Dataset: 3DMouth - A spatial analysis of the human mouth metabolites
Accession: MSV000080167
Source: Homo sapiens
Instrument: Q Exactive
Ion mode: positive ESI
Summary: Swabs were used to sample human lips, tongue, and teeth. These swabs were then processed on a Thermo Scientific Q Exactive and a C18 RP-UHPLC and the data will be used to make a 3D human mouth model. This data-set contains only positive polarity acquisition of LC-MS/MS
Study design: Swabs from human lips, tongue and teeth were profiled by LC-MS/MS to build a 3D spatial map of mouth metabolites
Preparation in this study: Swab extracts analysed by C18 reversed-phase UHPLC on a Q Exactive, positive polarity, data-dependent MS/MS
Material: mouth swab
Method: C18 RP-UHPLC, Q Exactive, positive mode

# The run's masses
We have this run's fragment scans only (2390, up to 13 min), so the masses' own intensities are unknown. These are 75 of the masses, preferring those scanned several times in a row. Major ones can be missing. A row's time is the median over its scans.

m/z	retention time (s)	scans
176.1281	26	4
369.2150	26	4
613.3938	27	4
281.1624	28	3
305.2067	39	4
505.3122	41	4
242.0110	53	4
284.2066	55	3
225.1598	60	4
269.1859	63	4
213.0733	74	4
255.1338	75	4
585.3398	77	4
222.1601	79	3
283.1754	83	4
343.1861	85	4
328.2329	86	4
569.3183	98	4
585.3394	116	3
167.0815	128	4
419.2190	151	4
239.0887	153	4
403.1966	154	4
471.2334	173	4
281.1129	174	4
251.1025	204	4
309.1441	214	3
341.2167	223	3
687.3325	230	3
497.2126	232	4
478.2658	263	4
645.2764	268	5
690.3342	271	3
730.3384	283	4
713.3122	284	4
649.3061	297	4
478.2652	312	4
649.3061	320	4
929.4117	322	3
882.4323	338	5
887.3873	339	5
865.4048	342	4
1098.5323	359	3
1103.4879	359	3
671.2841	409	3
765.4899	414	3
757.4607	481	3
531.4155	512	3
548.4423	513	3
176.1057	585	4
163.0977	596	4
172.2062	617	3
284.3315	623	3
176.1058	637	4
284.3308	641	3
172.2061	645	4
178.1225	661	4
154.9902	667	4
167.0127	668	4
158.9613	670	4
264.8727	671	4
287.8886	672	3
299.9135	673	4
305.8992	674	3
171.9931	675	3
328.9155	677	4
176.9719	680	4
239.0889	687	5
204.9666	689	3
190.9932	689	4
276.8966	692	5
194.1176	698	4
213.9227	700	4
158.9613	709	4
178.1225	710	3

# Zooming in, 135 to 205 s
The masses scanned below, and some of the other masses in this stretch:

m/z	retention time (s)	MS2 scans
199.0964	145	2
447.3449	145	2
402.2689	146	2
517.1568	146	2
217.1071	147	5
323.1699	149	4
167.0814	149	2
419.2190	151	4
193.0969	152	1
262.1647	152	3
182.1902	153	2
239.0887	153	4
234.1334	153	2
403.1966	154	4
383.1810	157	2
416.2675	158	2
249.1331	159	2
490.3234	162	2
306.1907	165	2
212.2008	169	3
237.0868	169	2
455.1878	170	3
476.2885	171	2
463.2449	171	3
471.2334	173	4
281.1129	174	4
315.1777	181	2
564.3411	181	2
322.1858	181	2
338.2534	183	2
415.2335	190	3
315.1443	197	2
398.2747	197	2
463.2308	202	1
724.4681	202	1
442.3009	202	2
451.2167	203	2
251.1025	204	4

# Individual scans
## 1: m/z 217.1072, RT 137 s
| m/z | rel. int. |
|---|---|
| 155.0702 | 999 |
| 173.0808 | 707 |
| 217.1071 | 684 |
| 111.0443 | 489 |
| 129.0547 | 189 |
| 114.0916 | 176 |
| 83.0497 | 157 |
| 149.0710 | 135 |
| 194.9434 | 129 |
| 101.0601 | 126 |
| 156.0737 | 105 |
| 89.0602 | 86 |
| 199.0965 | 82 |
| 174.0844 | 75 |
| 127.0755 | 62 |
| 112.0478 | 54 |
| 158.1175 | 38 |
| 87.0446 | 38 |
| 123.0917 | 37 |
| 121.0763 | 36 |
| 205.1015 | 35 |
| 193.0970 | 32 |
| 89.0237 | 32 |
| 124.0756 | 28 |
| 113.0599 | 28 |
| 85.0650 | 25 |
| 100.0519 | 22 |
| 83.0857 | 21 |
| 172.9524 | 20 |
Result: Ion formula C10H17O5+; adduct and structure open. (p = 0.99).
Assigned peaks: m/z 217.1071 precursor | m/z 199.0965 C10H15O4+ (H2O lost) | m/z 173.0808 C8H13O4+ (C2H4O lost) | m/z 129.0547 C6H9O3+ (C4H8O2 lost) | m/z 127.0755 C7H11O2+ (C3H6O3 lost) | m/z 111.0443 C6H7O2+ | m/z 101.0601 C5H9O2+ | m/z 89.0602 C4H9O2+ | m/z 83.0497 C5H7O+

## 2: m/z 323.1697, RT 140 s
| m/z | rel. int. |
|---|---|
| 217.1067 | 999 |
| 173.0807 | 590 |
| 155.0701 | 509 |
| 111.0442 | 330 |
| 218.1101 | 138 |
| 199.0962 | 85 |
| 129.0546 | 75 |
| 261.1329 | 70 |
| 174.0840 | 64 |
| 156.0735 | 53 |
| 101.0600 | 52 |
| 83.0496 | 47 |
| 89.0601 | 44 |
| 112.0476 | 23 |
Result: Ion formula C14H27O8+; adduct and structure open. (p = 0.98). Likely class: Fatty Acyls.
Assigned peaks: m/z 261.1329 C12H21O6+ (C2H6O2 lost) | m/z 217.1067 C10H17O5+ | m/z 173.0807 C8H13O4+ | m/z 129.0546 C6H9O3+ | m/z 111.0442 C6H7O2+ | m/z 101.0600 C5H9O2+ | m/z 89.0601 C4H9O2+ | m/z 83.0496 C5H7O+

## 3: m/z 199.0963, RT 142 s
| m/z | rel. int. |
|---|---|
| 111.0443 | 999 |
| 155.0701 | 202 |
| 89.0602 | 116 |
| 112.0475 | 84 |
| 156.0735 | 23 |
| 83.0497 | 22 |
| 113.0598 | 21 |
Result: Ion formula C10H15O4+; adduct and structure open. (p = 1.00).
Assigned peaks: m/z 111.0443 C6H7O2+ (C4H8O2 lost) | m/z 89.0602 C4H9O2+

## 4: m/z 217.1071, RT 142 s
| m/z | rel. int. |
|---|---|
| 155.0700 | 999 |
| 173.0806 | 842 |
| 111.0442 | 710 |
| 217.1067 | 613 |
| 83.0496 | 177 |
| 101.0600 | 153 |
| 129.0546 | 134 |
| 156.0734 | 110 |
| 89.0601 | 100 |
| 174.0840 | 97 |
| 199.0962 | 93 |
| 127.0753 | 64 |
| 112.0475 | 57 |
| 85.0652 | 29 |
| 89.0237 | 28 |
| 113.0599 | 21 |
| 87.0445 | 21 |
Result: Ion formula C10H17O5+; adduct and structure open. (p = 0.99).
Assigned peaks: m/z 217.1067 precursor | m/z 199.0962 C10H15O4+ (H2O lost) | m/z 173.0806 C8H13O4+ (C2H4O lost) | m/z 129.0546 C6H9O3+ (C4H8O2 lost) | m/z 127.0753 C7H11O2+ (C3H6O3 lost) | m/z 111.0442 C6H7O2+ | m/z 101.0600 C5H9O2+ | m/z 89.0601 C4H9O2+ | m/z 83.0496 C5H7O+

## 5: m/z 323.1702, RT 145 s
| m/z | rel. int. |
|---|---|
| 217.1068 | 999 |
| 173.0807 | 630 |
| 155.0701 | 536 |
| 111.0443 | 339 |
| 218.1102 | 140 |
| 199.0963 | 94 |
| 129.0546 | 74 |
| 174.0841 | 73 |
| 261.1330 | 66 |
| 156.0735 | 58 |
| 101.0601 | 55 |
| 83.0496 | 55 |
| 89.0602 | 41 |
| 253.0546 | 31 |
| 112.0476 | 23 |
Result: Ion formula C14H27O8+; adduct and structure open. (p = 0.98). Likely class: Fatty Acyls.
Assigned peaks: m/z 261.1330 C12H21O6+ (C2H6O2 lost) | m/z 217.1068 C10H17O5+ | m/z 173.0807 C8H13O4+ | m/z 129.0546 C6H9O3+ | m/z 111.0443 C6H7O2+ | m/z 101.0601 C5H9O2+ | m/z 89.0602 C4H9O2+ | m/z 83.0496 C5H7O+

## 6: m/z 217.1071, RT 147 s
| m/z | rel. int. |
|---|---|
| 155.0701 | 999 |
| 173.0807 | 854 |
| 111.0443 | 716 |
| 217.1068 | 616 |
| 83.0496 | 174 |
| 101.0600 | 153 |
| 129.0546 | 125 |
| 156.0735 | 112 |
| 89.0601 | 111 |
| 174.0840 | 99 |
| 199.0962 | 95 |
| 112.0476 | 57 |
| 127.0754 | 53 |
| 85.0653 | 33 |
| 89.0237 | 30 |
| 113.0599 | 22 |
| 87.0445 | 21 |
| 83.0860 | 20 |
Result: Ion formula C10H17O5+; adduct and structure open. (p = 0.99).
Assigned peaks: m/z 217.1068 precursor | m/z 199.0962 C10H15O4+ (H2O lost) | m/z 173.0807 C8H13O4+ (C2H4O lost) | m/z 129.0546 C6H9O3+ (C4H8O2 lost) | m/z 127.0754 C7H11O2+ (C3H6O3 lost) | m/z 111.0443 C6H7O2+ | m/z 101.0600 C5H9O2+ | m/z 89.0601 C4H9O2+ | m/z 83.0496 C5H7O+

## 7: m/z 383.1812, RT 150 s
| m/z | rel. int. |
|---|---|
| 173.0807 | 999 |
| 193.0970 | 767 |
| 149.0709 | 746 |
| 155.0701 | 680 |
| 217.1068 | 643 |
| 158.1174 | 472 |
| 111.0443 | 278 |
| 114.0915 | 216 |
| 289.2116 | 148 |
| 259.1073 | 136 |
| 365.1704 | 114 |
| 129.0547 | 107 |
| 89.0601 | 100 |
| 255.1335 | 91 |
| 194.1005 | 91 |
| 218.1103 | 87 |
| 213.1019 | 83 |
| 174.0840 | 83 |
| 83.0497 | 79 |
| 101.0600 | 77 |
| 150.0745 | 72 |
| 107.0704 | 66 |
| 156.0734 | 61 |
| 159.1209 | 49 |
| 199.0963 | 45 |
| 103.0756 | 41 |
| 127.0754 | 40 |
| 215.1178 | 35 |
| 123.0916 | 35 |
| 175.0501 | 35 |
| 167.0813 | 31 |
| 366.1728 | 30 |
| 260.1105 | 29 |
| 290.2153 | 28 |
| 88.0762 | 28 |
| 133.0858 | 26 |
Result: C18H27N2O7+; most likely C18H26N2O7 as [M+H]+. No structure assigned. (p = 0.96). Likely class: Benzene and substituted derivatives.
Assigned peaks: m/z 365.1704 C18H25N2O6+ (H2O lost) | m/z 259.1073 C11H17NO6+• | m/z 255.1335 C12H19N2O4+ | m/z 217.1068 C10H17O5+ | m/z 199.0963 C10H15O4+ | m/z 193.0970 C10H13N2O2+ | m/z 173.0807 C8H13O4+ | m/z 158.1174 C8H16NO2+ | m/z 149.0709 C8H9N2O+ | m/z 129.0547 C6H9O3+ | m/z 127.0754 C7H11O2+ | m/z 114.0915 C6H12NO+ | m/z 111.0443 C6H7O2+ | m/z 107.0704 C4H11O3+ | m/z 103.0756 C5H11O2+ | m/z 101.0600 C5H9O2+ | m/z 89.0601 C4H9O2+ | m/z 83.0497 C5H7O+

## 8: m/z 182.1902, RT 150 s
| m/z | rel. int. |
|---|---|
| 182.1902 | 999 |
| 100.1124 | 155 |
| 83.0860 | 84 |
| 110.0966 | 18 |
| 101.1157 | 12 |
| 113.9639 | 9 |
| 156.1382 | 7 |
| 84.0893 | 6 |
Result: Ion formula C12H24N+; adduct and structure open. (p = 1.00). Likely class: Organonitrogen compounds.
Assigned peaks: m/z 182.1902 precursor | m/z 110.0966 C7H12N+ (C5H12 lost) | m/z 100.1124 C6H14N+ (C6H10 lost) | m/z 83.0860 C6H11+ (C6H13N lost)

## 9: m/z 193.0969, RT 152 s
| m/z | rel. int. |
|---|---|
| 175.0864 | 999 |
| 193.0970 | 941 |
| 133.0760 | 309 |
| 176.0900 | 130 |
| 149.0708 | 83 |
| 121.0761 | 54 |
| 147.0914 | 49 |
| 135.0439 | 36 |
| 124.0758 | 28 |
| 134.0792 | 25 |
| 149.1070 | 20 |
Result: Ion formula C10H13N2O2+; adduct and structure open. (p = 1.00).
Assigned peaks: m/z 193.0970 precursor | m/z 175.0864 C10H11N2O+ (H2O lost) | m/z 149.0708 C8H9N2O+ (C2H4O lost) | m/z 147.0914 C9H11N2+ (CH2O2 lost) | m/z 133.0760 C8H9N2+ (C2H4O2 lost) | m/z 121.0761 C7H9N2+ (C3H4O2 lost)

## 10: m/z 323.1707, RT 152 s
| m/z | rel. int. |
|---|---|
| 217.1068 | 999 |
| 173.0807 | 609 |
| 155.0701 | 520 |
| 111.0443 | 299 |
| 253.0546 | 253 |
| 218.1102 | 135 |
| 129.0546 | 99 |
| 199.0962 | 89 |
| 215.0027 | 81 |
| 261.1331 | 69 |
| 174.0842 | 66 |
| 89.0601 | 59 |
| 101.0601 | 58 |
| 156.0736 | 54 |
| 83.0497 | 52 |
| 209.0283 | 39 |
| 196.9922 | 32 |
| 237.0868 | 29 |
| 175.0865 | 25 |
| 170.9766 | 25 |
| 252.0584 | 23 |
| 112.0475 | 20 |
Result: Ion formula C14H27O8+; adduct and structure open. (p = 0.98). Likely class: Fatty Acyls.
Assigned peaks: m/z 261.1331 C12H21O6+ (C2H6O2 lost) | m/z 217.1068 C10H17O5+ | m/z 173.0807 C8H13O4+ | m/z 129.0546 C6H9O3+ | m/z 111.0443 C6H7O2+ | m/z 101.0601 C5H9O2+ | m/z 89.0601 C4H9O2+ | m/z 83.0497 C5H7O+

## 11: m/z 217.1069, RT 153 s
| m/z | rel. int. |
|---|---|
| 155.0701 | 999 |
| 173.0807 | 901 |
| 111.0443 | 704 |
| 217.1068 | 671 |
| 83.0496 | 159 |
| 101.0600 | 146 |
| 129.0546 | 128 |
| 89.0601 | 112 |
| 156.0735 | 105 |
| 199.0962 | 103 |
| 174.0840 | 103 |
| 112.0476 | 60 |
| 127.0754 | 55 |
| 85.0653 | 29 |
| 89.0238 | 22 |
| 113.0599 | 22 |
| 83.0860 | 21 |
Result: Ion formula C10H17O5+; adduct and structure open. May be an in-source fragment. (p = 0.99).
Assigned peaks: m/z 217.1068 precursor | m/z 199.0962 C10H15O4+ (H2O lost) | m/z 173.0807 C8H13O4+ (C2H4O lost) | m/z 129.0546 C6H9O3+ (C4H8O2 lost) | m/z 127.0754 C7H11O2+ (C3H6O3 lost) | m/z 111.0443 C6H7O2+ | m/z 101.0600 C5H9O2+ | m/z 89.0601 C4H9O2+ | m/z 83.0496 C5H7O+

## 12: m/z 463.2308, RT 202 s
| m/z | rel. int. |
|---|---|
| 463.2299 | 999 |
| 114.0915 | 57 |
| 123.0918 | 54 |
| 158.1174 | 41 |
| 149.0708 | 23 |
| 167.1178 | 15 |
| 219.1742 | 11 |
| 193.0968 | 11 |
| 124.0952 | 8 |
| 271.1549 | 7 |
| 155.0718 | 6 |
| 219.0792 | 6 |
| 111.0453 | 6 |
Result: Ion formula C20H40KO9+; adduct and structure open. This ion alone may not settle the call.

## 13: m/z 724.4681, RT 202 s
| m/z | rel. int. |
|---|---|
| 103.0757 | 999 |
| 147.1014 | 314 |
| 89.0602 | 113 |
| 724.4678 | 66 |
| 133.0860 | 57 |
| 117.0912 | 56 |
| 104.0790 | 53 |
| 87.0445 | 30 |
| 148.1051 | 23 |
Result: [M+NH4]+ of C32H66O16; best candidate, uncertain: COCCOCCOCCOCCOCCOCCOCCOCCOCCOCCOCCOCCOCCOCCOCCOC. (p = 0.67). Likely class: Organooxygen compounds.
Chance of each structure for C32H66O16 [M+NH4]+: 0.67 COCCOCCOCCOCCOCCOCCOCCOCCOCCOCCOCCOCCOCCOCCOCCOC | 0.33 other
Assigned peaks: m/z 724.4678 precursor | m/z 147.1014 C7H15O3+ | m/z 133.0860 C6H13O3+ | m/z 117.0912 C6H13O2+ | m/z 103.0757 C5H11O2+ | m/z 89.0602 C4H9O2+

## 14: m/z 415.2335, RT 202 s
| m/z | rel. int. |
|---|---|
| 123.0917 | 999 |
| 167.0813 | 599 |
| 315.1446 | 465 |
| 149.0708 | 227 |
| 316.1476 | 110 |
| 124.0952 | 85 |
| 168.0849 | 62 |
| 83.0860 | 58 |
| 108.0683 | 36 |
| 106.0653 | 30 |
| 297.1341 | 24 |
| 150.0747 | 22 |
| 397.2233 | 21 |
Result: Ion formula probably C22H31N4O4+. (p = 0.78).
Assigned peaks: m/z 315.1446 C16H19N4O3+ | m/z 167.0813 C8H11N2O2+ | m/z 149.0708 C8H9N2O+ | m/z 123.0917 C7H11N2+ | m/z 83.0860 C6H11+

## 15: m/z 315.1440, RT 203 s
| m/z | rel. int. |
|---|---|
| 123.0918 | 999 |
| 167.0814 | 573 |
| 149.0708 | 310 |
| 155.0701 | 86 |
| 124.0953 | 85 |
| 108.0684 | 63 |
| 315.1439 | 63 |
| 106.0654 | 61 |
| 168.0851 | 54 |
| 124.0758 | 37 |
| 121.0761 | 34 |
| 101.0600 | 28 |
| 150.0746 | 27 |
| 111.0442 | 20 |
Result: Low-mass fragments fit 123.0918 C7H11N2+, 106.0654 C7H8N+.

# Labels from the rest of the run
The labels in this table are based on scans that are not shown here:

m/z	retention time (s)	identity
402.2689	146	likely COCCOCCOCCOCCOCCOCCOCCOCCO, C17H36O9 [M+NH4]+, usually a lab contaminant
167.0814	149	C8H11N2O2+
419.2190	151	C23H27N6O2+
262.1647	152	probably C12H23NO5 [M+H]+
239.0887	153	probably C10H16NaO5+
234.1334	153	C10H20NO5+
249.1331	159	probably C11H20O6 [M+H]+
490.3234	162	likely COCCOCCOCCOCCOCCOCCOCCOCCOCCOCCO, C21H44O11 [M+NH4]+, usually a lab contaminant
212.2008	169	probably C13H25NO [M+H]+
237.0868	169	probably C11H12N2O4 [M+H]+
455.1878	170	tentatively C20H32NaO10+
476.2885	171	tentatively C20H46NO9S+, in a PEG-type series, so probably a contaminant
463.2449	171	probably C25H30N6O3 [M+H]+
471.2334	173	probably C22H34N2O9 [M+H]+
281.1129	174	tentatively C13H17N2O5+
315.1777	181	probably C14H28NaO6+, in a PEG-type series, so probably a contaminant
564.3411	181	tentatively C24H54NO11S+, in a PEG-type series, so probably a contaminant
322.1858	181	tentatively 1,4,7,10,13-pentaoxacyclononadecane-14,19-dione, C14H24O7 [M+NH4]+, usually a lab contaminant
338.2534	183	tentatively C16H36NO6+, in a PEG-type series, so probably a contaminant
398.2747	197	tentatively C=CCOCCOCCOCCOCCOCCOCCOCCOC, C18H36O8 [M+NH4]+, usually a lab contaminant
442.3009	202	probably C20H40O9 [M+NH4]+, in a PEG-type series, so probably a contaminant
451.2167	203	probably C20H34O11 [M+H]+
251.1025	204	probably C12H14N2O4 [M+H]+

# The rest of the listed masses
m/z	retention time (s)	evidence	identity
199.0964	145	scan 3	C10H15O4+
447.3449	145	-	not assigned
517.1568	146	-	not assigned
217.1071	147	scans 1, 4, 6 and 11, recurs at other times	C10H17O5+ (perhaps background, or a peak's tail)
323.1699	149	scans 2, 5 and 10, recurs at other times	C14H27O8+ (perhaps background, or a peak's tail)
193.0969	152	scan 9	C10H13N2O2+
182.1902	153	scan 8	C12H24N+
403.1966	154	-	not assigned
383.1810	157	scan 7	probably C18H26N2O7 [M+H]+
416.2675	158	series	probably a PEG-type polymer or detergent, in a series with steps of C2H4O
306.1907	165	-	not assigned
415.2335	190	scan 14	tentatively C22H31N4O4+
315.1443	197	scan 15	not assigned
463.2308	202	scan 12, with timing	probably [M+K]+ of the molecule that gives 442.3009 (C20H40O9), in a PEG-type series, so probably a contaminant
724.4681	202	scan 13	tentatively COCCOCCOCCOCCOCCOCCOCCOCCOCCOCCOCCOCCOCCOCCOCCOC, C32H66O16 [M+NH4]+, usually a lab contaminant

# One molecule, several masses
- At 202 s, 2 masses probably come from one molecule, C20H40O9, in a PEG-type series, so probably a contaminant: 442.3009 [M+NH4]+ and 463.2308 [M+K]+.